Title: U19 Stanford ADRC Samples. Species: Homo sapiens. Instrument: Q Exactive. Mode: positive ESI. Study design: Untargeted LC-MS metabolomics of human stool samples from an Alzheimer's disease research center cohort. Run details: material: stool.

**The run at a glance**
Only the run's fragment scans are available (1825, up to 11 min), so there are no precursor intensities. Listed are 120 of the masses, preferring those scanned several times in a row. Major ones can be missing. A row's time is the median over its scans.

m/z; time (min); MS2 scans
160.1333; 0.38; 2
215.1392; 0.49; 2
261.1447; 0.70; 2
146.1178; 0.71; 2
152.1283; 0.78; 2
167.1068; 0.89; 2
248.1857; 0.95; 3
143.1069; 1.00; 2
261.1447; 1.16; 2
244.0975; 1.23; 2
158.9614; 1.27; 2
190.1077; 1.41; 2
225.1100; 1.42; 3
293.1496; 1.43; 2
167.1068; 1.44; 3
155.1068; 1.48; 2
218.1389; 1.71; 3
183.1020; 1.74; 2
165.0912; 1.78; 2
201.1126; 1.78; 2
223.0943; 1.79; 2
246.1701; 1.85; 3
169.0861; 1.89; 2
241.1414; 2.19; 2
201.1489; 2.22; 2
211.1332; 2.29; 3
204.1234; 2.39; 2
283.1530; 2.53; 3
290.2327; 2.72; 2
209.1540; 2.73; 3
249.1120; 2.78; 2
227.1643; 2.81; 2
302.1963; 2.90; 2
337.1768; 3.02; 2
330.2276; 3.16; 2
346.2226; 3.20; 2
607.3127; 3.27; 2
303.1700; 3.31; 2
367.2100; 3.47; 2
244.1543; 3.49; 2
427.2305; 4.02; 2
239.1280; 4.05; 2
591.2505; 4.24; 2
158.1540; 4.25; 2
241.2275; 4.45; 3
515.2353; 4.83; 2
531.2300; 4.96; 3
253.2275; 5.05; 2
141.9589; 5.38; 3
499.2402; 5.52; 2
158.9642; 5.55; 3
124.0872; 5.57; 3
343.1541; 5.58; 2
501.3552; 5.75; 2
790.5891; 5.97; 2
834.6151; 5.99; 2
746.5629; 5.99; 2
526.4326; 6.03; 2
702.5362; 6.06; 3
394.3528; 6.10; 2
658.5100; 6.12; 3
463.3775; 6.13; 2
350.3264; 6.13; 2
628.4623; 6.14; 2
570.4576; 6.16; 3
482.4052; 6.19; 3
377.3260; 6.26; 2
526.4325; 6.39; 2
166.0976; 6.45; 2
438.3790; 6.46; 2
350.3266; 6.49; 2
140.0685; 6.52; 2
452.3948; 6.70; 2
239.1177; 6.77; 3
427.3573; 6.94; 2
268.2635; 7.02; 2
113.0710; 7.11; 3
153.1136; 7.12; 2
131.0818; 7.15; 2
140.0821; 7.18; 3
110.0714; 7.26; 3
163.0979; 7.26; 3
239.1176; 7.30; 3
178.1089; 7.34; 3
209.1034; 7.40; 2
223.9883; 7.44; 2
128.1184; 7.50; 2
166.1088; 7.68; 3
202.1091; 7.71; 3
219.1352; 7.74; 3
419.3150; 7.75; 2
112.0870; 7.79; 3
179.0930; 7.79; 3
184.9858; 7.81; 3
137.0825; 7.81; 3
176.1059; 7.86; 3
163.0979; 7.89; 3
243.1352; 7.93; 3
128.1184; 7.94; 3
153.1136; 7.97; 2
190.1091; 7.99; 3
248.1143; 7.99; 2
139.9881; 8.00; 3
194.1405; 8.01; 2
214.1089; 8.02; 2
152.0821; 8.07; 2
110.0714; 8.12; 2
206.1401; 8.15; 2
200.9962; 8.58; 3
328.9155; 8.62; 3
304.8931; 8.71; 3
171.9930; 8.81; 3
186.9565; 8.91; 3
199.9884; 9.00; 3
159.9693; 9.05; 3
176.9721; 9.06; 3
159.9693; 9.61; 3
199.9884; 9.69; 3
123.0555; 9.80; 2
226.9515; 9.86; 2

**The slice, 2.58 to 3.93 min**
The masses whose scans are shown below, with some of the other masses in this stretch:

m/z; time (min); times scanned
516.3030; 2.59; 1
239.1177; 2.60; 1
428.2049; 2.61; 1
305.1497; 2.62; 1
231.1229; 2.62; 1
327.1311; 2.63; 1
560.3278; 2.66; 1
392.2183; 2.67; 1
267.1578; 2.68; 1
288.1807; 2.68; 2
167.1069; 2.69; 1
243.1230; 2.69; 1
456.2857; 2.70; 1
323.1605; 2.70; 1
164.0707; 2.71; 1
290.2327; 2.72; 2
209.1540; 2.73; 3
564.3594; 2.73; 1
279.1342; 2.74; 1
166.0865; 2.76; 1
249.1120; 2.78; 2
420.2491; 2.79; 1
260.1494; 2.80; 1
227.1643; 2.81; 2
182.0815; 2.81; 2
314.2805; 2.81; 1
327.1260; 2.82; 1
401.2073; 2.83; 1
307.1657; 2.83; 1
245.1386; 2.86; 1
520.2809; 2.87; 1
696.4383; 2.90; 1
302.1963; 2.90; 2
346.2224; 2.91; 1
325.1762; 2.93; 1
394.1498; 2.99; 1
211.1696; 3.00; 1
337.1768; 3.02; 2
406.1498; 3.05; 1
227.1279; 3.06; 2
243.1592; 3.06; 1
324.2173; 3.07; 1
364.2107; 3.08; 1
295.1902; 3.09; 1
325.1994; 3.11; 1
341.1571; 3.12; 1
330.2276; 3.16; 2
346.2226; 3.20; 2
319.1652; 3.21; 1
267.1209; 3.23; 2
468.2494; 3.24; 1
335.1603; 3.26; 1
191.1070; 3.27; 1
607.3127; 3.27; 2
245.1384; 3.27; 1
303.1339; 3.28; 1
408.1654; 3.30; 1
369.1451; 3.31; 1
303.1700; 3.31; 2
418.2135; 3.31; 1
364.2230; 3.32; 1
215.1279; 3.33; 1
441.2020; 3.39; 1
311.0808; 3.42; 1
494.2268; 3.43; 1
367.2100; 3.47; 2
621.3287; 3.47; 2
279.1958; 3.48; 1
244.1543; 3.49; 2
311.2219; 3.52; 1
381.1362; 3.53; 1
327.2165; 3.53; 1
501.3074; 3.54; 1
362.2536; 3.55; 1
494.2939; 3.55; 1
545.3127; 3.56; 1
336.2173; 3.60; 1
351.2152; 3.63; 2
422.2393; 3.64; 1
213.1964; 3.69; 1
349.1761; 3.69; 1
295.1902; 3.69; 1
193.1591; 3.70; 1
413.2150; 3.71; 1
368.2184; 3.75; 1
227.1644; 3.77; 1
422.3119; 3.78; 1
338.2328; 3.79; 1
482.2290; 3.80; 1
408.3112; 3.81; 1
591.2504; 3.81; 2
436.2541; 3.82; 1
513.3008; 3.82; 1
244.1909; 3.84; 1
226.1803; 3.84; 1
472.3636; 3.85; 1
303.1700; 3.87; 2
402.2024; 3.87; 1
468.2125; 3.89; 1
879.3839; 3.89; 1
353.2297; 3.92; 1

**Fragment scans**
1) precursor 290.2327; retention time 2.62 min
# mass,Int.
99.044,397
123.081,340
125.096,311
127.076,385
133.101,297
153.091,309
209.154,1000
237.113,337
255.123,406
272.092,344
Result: Tentative composition C15H32NO4+.
Fragment ions: m/z 99.044 C5H7O2+ | m/z 123.081 C8H11O+ | m/z 125.096 C8H13O+ | m/z 127.076 C7H11O2+ | m/z 133.101 C10H13+ | m/z 153.091 C9H13O2+ | m/z 209.154 C13H21O2+

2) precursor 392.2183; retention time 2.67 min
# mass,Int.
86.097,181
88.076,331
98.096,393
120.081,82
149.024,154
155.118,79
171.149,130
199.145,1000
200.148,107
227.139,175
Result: Tentative composition C20H30N3O5+.
Fragment ions: m/z 86.097 C5H12N+ | m/z 88.076 C4H10NO+ | m/z 98.096 C6H12N+ | m/z 120.081 C8H10N+ | m/z 149.024 C8H5O3+ | m/z 155.118 C8H15N2O+ | m/z 171.149 C9H19N2O+ | m/z 199.145 C10H19N2O2+ | m/z 227.139 C11H19N2O3+

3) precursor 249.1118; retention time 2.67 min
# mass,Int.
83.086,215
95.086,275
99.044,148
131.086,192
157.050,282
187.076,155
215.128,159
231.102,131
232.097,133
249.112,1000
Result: Tentative composition C14H17O4+.
Fragment ions: m/z 83.086 C6H11+ | m/z 95.086 C7H11+ | m/z 99.044 C5H7O2+ | m/z 131.086 C10H11+ | m/z 157.050 C7H9O4+ | m/z 187.076 C12H11O2+ | m/z 231.102 C14H15O3+ | m/z 249.112 precursor

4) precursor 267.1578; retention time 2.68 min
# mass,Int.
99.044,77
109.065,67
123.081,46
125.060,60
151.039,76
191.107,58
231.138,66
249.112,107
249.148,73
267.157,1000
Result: Precursor loses H2O to 249.148. By mass alone: 125.060 C7H9O2+, 123.081 C8H11O+, 109.065 C7H9O+, 99.044 C5H7O2+.

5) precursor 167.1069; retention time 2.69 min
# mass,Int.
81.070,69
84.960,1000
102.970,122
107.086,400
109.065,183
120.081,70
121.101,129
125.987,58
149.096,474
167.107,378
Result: The ion is C10H15O2+.
Fragment ions: m/z 81.070 C6H9+ | m/z 107.086 C8H11+ | m/z 109.065 C7H9O+ | m/z 121.101 C9H13+ | m/z 149.096 C10H13O+ | m/z 167.107 precursor

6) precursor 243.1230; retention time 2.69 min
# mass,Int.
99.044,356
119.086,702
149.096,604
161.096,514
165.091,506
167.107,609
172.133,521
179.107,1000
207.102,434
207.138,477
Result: C12H19O5+; most likely C12H18O5 as [M+H]+. No structure assigned.
Fragment ions: m/z 99.044 C5H7O2+ | m/z 119.086 C9H11+ | m/z 149.096 C10H13O+ | m/z 161.096 C11H13O+ | m/z 165.091 C10H13O2+ | m/z 167.107 C10H15O2+ | m/z 179.107 C11H15O2+ | m/z 207.102 C12H15O3+

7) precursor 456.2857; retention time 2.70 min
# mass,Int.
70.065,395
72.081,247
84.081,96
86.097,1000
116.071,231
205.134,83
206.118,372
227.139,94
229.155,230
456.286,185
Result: Tentative composition C26H38N3O4+.
Fragment ions: m/z 70.065 C4H8N+ | m/z 72.081 C4H10N+ | m/z 84.081 C5H10N+ | m/z 86.097 C5H12N+ | m/z 116.071 C5H10NO2+ | m/z 205.134 C12H17N2O+ | m/z 206.118 C12H16NO2+ | m/z 227.139 C11H19N2O3+ | m/z 229.155 C11H21N2O3+ | m/z 456.286 precursor

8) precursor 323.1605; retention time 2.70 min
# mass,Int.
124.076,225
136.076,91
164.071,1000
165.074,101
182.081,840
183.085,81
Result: Tentative composition C16H23N2O5+.
Fragment ions: m/z 124.076 C7H10NO+ | m/z 136.076 C8H10NO+ | m/z 164.071 C9H10NO2+ | m/z 182.081 C9H12NO3+

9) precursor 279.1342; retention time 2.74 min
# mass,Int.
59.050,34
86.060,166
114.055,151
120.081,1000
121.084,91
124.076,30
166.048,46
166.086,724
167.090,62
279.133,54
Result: Likely 2-(2-acetamidopropanoylamino)-3-phenylpropanoic acid, CC(=O)NC(C)C(=O)NC(Cc1ccccc1)C(=O)O or a close isomer (C14H18N2O4, [M+H]+).
Fragment ions: m/z 86.060 C4H8NO+ | m/z 114.055 C5H8NO2+ | m/z 120.081 C8H10N+ | m/z 166.086 C9H12NO2+ | m/z 279.133 precursor

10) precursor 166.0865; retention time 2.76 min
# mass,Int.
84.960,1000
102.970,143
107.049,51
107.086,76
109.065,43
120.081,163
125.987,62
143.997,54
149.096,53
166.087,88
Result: The ion is C9H12NO2+. Some main peaks are unassigned, so the spectrum may be mixed.

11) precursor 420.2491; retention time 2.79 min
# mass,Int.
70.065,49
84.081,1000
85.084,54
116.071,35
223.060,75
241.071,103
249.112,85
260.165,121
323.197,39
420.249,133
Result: By mass alone: 84.081 C5H10N+. Ranked ion formulas (unconfirmed): C22H34N3O5+ 0.37.

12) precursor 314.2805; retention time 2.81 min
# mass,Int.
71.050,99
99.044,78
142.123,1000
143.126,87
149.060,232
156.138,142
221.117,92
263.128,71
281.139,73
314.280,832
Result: By mass alone: 156.138 C9H18NO+, 142.123 C8H16NO+, 99.044 C5H7O2+, 71.050 C4H7O+. Ranked ion formulas (unconfirmed): C17H36N3O2+ 0.17.

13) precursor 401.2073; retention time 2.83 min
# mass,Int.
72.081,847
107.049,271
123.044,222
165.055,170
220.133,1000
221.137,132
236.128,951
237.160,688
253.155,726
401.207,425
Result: C22H29N2O5+; most likely C22H28N2O5 as [M+H]+. No structure assigned.
Possible structures for C22H28N2O5 [M+H]+ (probability): 0.21 O=C(CCc1ccc(O)cc1)NCCCCNC(=O)CCc1ccc(O)c(O)c1 (in silico) | 0.79 not listed
Fragment ions: m/z 72.081 C4H10N+ | m/z 107.049 C7H7O+ | m/z 123.044 C7H7O2+ | m/z 165.055 C9H9O3+ | m/z 220.133 C13H18NO2+ | m/z 236.128 C13H18NO3+ | m/z 237.160 C13H21N2O2+ | m/z 253.155 C13H21N2O3+ | m/z 401.207 precursor

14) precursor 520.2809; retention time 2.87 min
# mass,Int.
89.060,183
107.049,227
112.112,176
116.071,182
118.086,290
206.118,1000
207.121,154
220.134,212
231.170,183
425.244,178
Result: By mass alone: 118.086 C5H12NO2+, 116.071 C5H10NO2+, 112.112 C7H14N+, 107.049 C7H7O+, 89.060 C4H9O2+.

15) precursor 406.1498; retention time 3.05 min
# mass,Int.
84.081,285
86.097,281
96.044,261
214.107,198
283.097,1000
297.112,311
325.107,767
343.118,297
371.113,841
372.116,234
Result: The ion is C20H24NO8+.
Fragment ions: m/z 214.107 C10H16NO4+ | m/z 283.097 C17H15O4+ | m/z 297.112 C18H17O4+ | m/z 325.107 C19H17O5+ | m/z 343.118 C19H19O6+ | m/z 371.113 C20H19O7+

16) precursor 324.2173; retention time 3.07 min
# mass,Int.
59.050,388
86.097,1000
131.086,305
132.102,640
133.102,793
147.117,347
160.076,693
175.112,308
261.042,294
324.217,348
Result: Likely JA-L-Ile, CCC=CCC1C(=O)CCC1CC(=O)NC(C(=O)O)C(C)CC or a close isomer (C18H29NO4, [M+H]+).
Fragment ions: m/z 59.050 C3H7O+ | m/z 86.097 C5H12N+ | m/z 131.086 C10H11+ | m/z 132.102 C6H14NO2+ | m/z 133.102 C10H13+ | m/z 147.117 C11H15+ | m/z 160.076 C10H10NO+ | m/z 175.112 C12H15O+ | m/z 324.217 precursor

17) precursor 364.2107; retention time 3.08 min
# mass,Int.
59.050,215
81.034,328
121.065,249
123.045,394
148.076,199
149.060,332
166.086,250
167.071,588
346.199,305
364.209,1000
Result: Ranked ion formulas (unconfirmed): C20H30NO5+ 0.82. If right, neutral C20H29NO5, [M+H]+. Under C20H30NO5+: fragment formulas: 167.071 C9H11O3+, 166.086 C9H12NO2+, 149.060 C9H9O2+, 148.076 C9H10NO+, 123.045 C7H7O2+, 121.065 C8H9O+, 81.034 C5H5O+, 59.050 C3H7O+.

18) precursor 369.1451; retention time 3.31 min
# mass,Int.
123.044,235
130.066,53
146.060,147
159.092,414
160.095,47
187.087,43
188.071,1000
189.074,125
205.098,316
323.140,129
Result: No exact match. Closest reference: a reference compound, O=C(CCc1ccccc1)NC(Cc1c[nH]c2ccccc12)C(=O)O ([M+H]+ 337.1547), shifted by +31.9898 (+O2). 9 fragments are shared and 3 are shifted. Formula C20H20N2O5, [M+H]+. The scaffold is a hypothesis.
Fragment ions: m/z 123.044 C7H7O2+ | m/z 130.066 C9H8N+ | m/z 146.060 C9H8NO+ | m/z 159.092 C10H11N2+ | m/z 187.087 C11H11N2O+ | m/z 188.071 C11H10NO2+ | m/z 205.098 C11H13N2O2+ | m/z 323.140 C19H19N2O3+

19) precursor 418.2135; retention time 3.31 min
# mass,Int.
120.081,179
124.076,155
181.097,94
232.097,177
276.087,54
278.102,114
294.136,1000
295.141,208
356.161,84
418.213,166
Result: By mass alone: 124.076 C7H10NO+, 120.081 C8H10N+.

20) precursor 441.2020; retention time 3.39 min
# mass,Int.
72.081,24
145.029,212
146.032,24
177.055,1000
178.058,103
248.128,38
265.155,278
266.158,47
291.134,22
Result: Putatively Diferuloyl putrescine (C24H28N2O6, [M+H]+): COc1cc(C=CC(=O)NCCCCNC(=O)C=Cc2ccc(O)c(OC)c2)ccc1O.
Fragment ions: m/z 145.029 C9H5O2+ | m/z 177.055 C10H9O3+ feruloyl acylium | m/z 248.128 C14H18NO3+ (piece *CCCCNC(=O)C=Cc1ccc(O)c(OC)c1) | m/z 265.155 C14H21N2O3+ (piece *NCCCCNC(=O)C=Cc1ccc(O)c(OC)c1) | m/z 291.134 C15H19N2O4+ (piece *C(=O)NCCCCNC(=O)C=Cc1ccc(O)c(OC)c1)

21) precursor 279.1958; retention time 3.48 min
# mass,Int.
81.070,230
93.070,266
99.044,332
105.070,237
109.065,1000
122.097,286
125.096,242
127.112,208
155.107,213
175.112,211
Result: The ion is C17H27O3+.
Fragment ions: m/z 81.070 C6H9+ | m/z 93.070 C7H9+ | m/z 99.044 C5H7O2+ | m/z 105.070 C8H9+ | m/z 109.065 C7H9O+ | m/z 125.096 C8H13O+ | m/z 127.112 C8H15O+ | m/z 155.107 C9H15O2+ | m/z 175.112 C12H15O+

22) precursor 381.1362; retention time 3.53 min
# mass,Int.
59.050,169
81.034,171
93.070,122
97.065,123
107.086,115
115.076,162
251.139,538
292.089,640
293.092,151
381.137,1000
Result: By mass alone: 115.076 C6H11O2+, 107.086 C8H11+, 97.065 C6H9O+, 93.070 C7H9+, 81.034 C5H5O+, 59.050 C3H7O+.

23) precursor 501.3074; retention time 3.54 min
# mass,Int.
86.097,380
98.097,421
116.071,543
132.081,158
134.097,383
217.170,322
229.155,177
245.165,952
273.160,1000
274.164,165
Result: By mass alone: 134.097 C9H12N+, 132.081 C9H10N+, 116.071 C5H10NO2+, 98.097 C6H12N+, 86.097 C5H12N+. Ranked ion formulas (unconfirmed): C27H41N4O5+ 0.18.

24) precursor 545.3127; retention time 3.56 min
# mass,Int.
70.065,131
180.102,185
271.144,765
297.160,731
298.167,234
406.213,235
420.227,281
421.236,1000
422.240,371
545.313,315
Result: By mass alone: 70.065 C4H8N+. Ranked ion formulas (unconfirmed): C32H41N4O4+ 0.11.

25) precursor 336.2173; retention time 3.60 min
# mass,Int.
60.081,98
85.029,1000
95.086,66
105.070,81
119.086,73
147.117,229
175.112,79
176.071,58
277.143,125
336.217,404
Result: The ion is C19H30NO4+.
Fragment ions: m/z 60.081 C3H10N+ | m/z 85.029 C4H5O2+ | m/z 95.086 C7H11+ | m/z 105.070 C8H9+ | m/z 119.086 C9H11+ | m/z 147.117 C11H15+ | m/z 175.112 C12H15O+ | m/z 176.071 C10H10NO2+ | m/z 277.143 C16H21O4+ | m/z 336.217 precursor

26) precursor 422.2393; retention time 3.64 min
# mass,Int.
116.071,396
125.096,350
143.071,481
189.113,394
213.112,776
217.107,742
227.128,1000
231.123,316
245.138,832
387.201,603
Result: The ion is C19H36NO9+.
Fragment ions: m/z 125.096 C8H13O+ | m/z 143.071 C7H11O3+ | m/z 189.113 C9H17O4+ | m/z 213.112 C11H17O4+ | m/z 217.107 C10H17O5+ | m/z 227.128 C12H19O4+ | m/z 231.123 C11H19O5+ | m/z 245.138 C12H21O5+ | m/z 387.201 C19H31O8+

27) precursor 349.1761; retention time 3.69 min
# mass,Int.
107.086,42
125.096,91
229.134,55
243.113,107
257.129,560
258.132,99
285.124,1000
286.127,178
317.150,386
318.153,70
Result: C18H25N2O5+; most likely C18H24N2O5 as [M+H]+. No structure assigned.
Fragment ions: m/z 107.086 C8H11+ | m/z 125.096 C8H13O+ | m/z 229.134 C14H17N2O+ | m/z 243.113 C14H15N2O2+ | m/z 257.129 C15H17N2O2+ | m/z 285.124 C16H17N2O3+ | m/z 317.150 C17H21N2O4+

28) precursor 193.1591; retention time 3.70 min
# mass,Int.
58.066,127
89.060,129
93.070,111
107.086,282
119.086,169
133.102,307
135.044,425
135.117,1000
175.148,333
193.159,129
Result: The ion is C13H21O+.
Possible structures (probability): 0.15 Ionone, CC(=O)C=CC1C(C)=CCCC1(C)C as [M+H]+ | 0.03 4-(6,6-dimethyl-2-bicyclo[3.1.1]hept-2-enyl)butan-2-one, CC(=O)CCC1=CCC2CC1C2(C)C as [M+H]+ | 0.03 C=C1CCC(O)C(C)(C)C1CCC(C)=O as [M+H-H2O]+ | 0.79 not listed
Fragment ions: m/z 93.070 C7H9+ | m/z 107.086 C8H11+ | m/z 119.086 C9H11+ | m/z 133.102 C10H13+ | m/z 135.117 C10H15+ | m/z 175.148 C13H19+ | m/z 193.159 precursor

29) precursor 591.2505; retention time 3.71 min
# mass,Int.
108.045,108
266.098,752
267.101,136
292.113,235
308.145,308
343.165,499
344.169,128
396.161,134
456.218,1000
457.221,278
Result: C33H36FN2O7+; most likely C33H35FN2O7 as [M+H]+. No structure assigned.
Fragment ions: m/z 108.045 C6H6NO+ | m/z 343.165 C19H23N2O4+

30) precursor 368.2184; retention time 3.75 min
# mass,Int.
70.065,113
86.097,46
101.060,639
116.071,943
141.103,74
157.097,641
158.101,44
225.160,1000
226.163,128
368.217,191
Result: Ranked ion formulas (unconfirmed): C18H30N3O5+ 0.52. If right, neutral C18H29N3O5, [M+H]+. Under C18H30N3O5+: fragment formulas: 225.160 C12H21N2O2+, 157.097 C7H13N2O2+, 141.103 C7H13N2O+, 116.071 C5H10NO2+, 101.060 C5H9O2+, 86.097 C5H12N+, 70.065 C4H8N+.

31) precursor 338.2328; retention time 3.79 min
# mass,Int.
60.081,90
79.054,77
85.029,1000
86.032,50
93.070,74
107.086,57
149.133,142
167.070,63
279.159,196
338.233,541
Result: acylcarnitine; CAR 12:3; C19H31NO4; [M+H]+. The chain is known only by its carbons and double bonds.
Fragment ions: m/z 60.081 C3H10N+ | m/z 79.054 C6H7+ | m/z 85.029 C4H5O2+ | m/z 93.070 C7H9+ | m/z 107.086 C8H11+ | m/z 149.133 C11H17+ | m/z 167.070 C9H11O3+ | m/z 279.159 C16H23O4+ | m/z 338.233 precursor

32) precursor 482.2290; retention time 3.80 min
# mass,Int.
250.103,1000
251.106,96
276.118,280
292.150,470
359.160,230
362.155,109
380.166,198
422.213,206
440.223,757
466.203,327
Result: Tentative composition C26H32N3O6+. A better scan would help confirm this.
Fragment ions: m/z 250.103 C8H16N3O6+ | m/z 276.118 C10H18N3O6+ | m/z 292.150 C11H22N3O6+ | m/z 359.160 C19H23N2O5+

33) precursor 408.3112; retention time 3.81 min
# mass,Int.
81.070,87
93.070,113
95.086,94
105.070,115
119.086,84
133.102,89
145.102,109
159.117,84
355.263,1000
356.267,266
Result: Tentatively 7alpha-hydroxy-3-oxo-5beta-cholan-24-oate, CC(CCC(=O)O)C1CCC2C3C(O)CC4CC(=O)CCC4(C)C3CCC12C or a related isomer (C24H38O4, [M+NH4]+).
Fragment ions: m/z 81.070 C6H9+ | m/z 93.070 C7H9+ | m/z 95.086 C7H11+ | m/z 105.070 C8H9+ | m/z 119.086 C9H11+ | m/z 133.102 C10H13+ | m/z 145.102 C11H13+ | m/z 159.117 C12H15+ | m/z 355.263 C24H35O2+

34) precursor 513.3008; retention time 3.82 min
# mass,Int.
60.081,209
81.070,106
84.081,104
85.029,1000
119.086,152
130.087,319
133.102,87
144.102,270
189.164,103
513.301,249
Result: By mass alone: 144.102 C7H14NO2+, 133.102 C10H13+, 130.087 C6H12NO2+, 119.086 C9H11+, 85.029 C4H5O2+, 84.081 C5H10N+, 81.070 C6H9+, 60.081 C3H10N+. Ranked ion formulas (unconfirmed): C22H45N2O11+ 0.17.

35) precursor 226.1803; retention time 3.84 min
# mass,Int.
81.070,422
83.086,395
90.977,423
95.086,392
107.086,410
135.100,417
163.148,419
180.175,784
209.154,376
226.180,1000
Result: The ion is C13H24NO2+.
Fragment ions: m/z 81.070 C6H9+ | m/z 83.086 C6H11+ | m/z 95.086 C7H11+ | m/z 107.086 C8H11+ | m/z 163.148 C12H19+ | m/z 180.175 C12H22N+ | m/z 209.154 C13H21O2+ | m/z 226.180 precursor

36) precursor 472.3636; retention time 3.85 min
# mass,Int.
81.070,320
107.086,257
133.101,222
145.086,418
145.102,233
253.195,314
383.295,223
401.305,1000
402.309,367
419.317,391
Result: C26H50NO6+; most likely C26H46O6 as [M+NH4]+. No structure assigned.
Possible structures for C26H46O6 [M+NH4]+ (probability): 0.44 27-Norcholestanehexol, CC(CCC(O)C(O)CO)C1CCC2C3C(O)CC4CC(O)CCC4(C)C3CC(O)C12C | 0.56 not listed
Fragment ions: m/z 81.070 C6H9+ | m/z 107.086 C8H11+ | m/z 133.101 C10H13+ | m/z 145.086 C7H13O3+ | m/z 145.102 C11H13+ | m/z 253.195 C19H25+ | m/z 383.295 C26H39O2+ | m/z 401.305 C26H41O3+ | m/z 419.317 C26H43O4+

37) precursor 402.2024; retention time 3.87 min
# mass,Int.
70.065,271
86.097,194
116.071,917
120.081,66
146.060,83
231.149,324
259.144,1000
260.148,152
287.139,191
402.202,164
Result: C21H28N3O5+; most likely C21H27N3O5 as [M+H]+. No structure assigned.
Fragment ions: m/z 70.065 C4H8N+ | m/z 86.097 C5H12N+ | m/z 116.071 C5H10NO2+ | m/z 120.081 C8H10N+ | m/z 146.060 C9H8NO+ | m/z 231.149 C14H19N2O+ | m/z 259.144 C15H19N2O2+ | m/z 287.139 C16H19N2O3+ | m/z 402.202 precursor

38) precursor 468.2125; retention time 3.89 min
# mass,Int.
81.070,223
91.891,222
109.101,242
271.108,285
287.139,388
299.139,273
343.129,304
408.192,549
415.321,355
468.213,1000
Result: C25H30N3O6+; most likely C25H29N3O6 as [M+H]+. No structure assigned.
Fragment ions: m/z 81.070 C6H9+ | m/z 109.101 C8H13+ | m/z 271.108 C15H15N2O3+ | m/z 287.139 C16H19N2O3+ | m/z 299.139 C17H19N2O3+ | m/z 343.129 C18H19N2O5+ | m/z 408.192 C23H26N3O4+ | m/z 468.213 precursor

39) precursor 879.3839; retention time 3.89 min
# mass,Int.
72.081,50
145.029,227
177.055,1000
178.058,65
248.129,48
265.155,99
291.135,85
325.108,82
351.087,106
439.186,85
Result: C48H55N4O12+; most likely C48H54N4O12 as [M+H]+. No structure assigned.
Fragment ions: m/z 72.081 C4H10N+ | m/z 145.029 C9H5O2+ | m/z 177.055 C10H9O3+ | m/z 248.129 C14H18NO3+ | m/z 265.155 C14H21N2O3+ | m/z 291.135 C15H19N2O4+ | m/z 439.186 C24H27N2O6+

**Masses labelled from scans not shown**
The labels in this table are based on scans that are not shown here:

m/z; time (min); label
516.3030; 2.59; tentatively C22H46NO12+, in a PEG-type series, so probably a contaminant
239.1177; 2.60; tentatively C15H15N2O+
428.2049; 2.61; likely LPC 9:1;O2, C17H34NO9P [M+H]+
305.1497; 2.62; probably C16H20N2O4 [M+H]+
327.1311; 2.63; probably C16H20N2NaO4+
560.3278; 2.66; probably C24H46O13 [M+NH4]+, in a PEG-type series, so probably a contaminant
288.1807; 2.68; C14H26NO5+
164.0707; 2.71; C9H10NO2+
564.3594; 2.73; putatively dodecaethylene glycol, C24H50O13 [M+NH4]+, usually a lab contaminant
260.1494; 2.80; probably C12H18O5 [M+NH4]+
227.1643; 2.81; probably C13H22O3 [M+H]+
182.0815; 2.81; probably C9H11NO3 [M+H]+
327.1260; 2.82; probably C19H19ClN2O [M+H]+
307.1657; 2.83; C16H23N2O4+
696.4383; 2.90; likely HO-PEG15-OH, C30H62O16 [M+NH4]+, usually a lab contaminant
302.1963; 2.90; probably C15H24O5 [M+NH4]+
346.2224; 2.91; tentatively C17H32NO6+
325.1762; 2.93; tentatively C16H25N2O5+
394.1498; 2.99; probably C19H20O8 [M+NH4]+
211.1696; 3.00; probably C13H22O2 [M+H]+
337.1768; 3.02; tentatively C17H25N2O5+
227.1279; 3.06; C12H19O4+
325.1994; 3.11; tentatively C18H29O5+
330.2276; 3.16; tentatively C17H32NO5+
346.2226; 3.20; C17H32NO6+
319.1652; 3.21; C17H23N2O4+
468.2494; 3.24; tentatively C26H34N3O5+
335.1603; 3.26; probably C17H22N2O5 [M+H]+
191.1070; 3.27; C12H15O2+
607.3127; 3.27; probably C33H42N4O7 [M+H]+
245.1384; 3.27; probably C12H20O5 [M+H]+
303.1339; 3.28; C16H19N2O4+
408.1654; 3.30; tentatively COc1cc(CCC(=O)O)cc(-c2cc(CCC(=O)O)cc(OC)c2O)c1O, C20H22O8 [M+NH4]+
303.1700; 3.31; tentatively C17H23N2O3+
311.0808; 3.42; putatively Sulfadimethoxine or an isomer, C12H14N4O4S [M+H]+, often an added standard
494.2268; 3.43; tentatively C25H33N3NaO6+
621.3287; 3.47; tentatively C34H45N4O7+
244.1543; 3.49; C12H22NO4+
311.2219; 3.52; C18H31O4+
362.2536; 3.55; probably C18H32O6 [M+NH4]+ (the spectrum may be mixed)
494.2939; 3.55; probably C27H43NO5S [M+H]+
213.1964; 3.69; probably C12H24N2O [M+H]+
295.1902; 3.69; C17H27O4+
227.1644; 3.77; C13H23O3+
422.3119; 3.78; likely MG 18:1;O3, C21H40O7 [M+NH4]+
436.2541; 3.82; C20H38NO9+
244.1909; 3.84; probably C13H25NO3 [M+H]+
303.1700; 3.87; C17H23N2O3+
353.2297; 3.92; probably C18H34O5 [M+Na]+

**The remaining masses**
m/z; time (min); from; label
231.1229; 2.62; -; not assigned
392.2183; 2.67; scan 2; tentatively C20H30N3O5+
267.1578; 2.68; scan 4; not assigned
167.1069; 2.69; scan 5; C10H15O2+
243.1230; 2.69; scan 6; probably C12H18O5 [M+H]+
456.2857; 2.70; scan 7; tentatively C26H38N3O4+
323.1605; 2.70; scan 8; tentatively C16H23N2O5+
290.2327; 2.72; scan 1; tentatively C15H32NO4+
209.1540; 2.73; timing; probably [M+H-H2O]+ of the molecule that gives 227.1643 (C13H22O3)
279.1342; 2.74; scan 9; likely 2-(2-acetamidopropanoylamino)-3-phenylpropanoic acid or an isomer, C14H18N2O4 [M+H]+
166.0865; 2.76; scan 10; probably C9H12NO2+ (the spectrum may be mixed)
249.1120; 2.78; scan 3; tentatively C14H17O4+
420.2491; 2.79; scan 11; not assigned
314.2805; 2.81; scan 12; not assigned
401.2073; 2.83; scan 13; probably C22H28N2O5 [M+H]+
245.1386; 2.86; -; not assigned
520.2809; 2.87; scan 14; not assigned
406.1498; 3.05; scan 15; C20H24NO8+
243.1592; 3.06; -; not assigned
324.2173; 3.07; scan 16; likely JA-L-Ile or an isomer, C18H29NO4 [M+H]+
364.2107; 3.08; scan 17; not assigned
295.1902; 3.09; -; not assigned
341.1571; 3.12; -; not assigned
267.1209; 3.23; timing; probably [M+Na]+ of the molecule that gives 245.1384 (C12H20O5)
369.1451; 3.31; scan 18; probably C20H20N2O5 [M+H]+
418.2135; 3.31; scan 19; not assigned
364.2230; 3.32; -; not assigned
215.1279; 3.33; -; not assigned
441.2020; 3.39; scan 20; putatively Diferuloyl putrescine, C24H28N2O6 [M+H]+
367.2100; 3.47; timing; probably [M+Na]+ of the molecule that gives 362.2536 (C18H32O6)
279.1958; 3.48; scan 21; C17H27O3+
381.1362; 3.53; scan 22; not assigned
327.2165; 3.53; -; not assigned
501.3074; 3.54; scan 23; not assigned
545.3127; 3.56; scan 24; not assigned
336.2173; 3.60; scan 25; C19H30NO4+
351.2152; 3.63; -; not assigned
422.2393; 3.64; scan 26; C19H36NO9+
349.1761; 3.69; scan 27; probably C18H24N2O5 [M+H]+
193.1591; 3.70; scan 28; C13H21O+
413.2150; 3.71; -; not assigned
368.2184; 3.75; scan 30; not assigned
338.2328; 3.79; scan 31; CAR 12:3, C19H31NO4 [M+H]+
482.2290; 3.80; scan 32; tentatively C26H32N3O6+
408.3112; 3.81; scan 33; tentatively 7alpha-hydroxy-3-oxo-5beta-cholan-24-oate or an isomer, C24H38O4 [M+NH4]+
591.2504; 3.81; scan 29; probably C33H35FN2O7 [M+H]+
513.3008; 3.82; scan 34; not assigned
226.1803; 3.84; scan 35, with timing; probably [M+H-H2O]+ of the molecule that gives 244.1909 (C13H25NO3)
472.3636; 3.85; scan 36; probably C26H46O6 [M+NH4]+
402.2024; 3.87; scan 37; probably C21H27N3O5 [M+H]+
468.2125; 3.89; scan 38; probably C25H29N3O6 [M+H]+
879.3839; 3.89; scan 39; probably C48H54N4O12 [M+H]+

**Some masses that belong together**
- At 2.81 min, 2 masses probably come from one molecule, C13H22O3: 227.1643 [M+H]+ and 209.1540 [M+H-H2O]+.
- At 3.27 min, 2 masses probably come from one molecule, C12H20O5: 245.1384 [M+H]+ and 267.1209 [M+Na]+.
- At 3.55 min, 2 masses probably come from one molecule, C18H32O6: 362.2536 [M+NH4]+ and 367.2100 [M+Na]+.
- At 3.84 min, 2 masses probably come from one molecule, C13H25NO3: 244.1909 [M+H]+ and 226.1803 [M+H-H2O]+.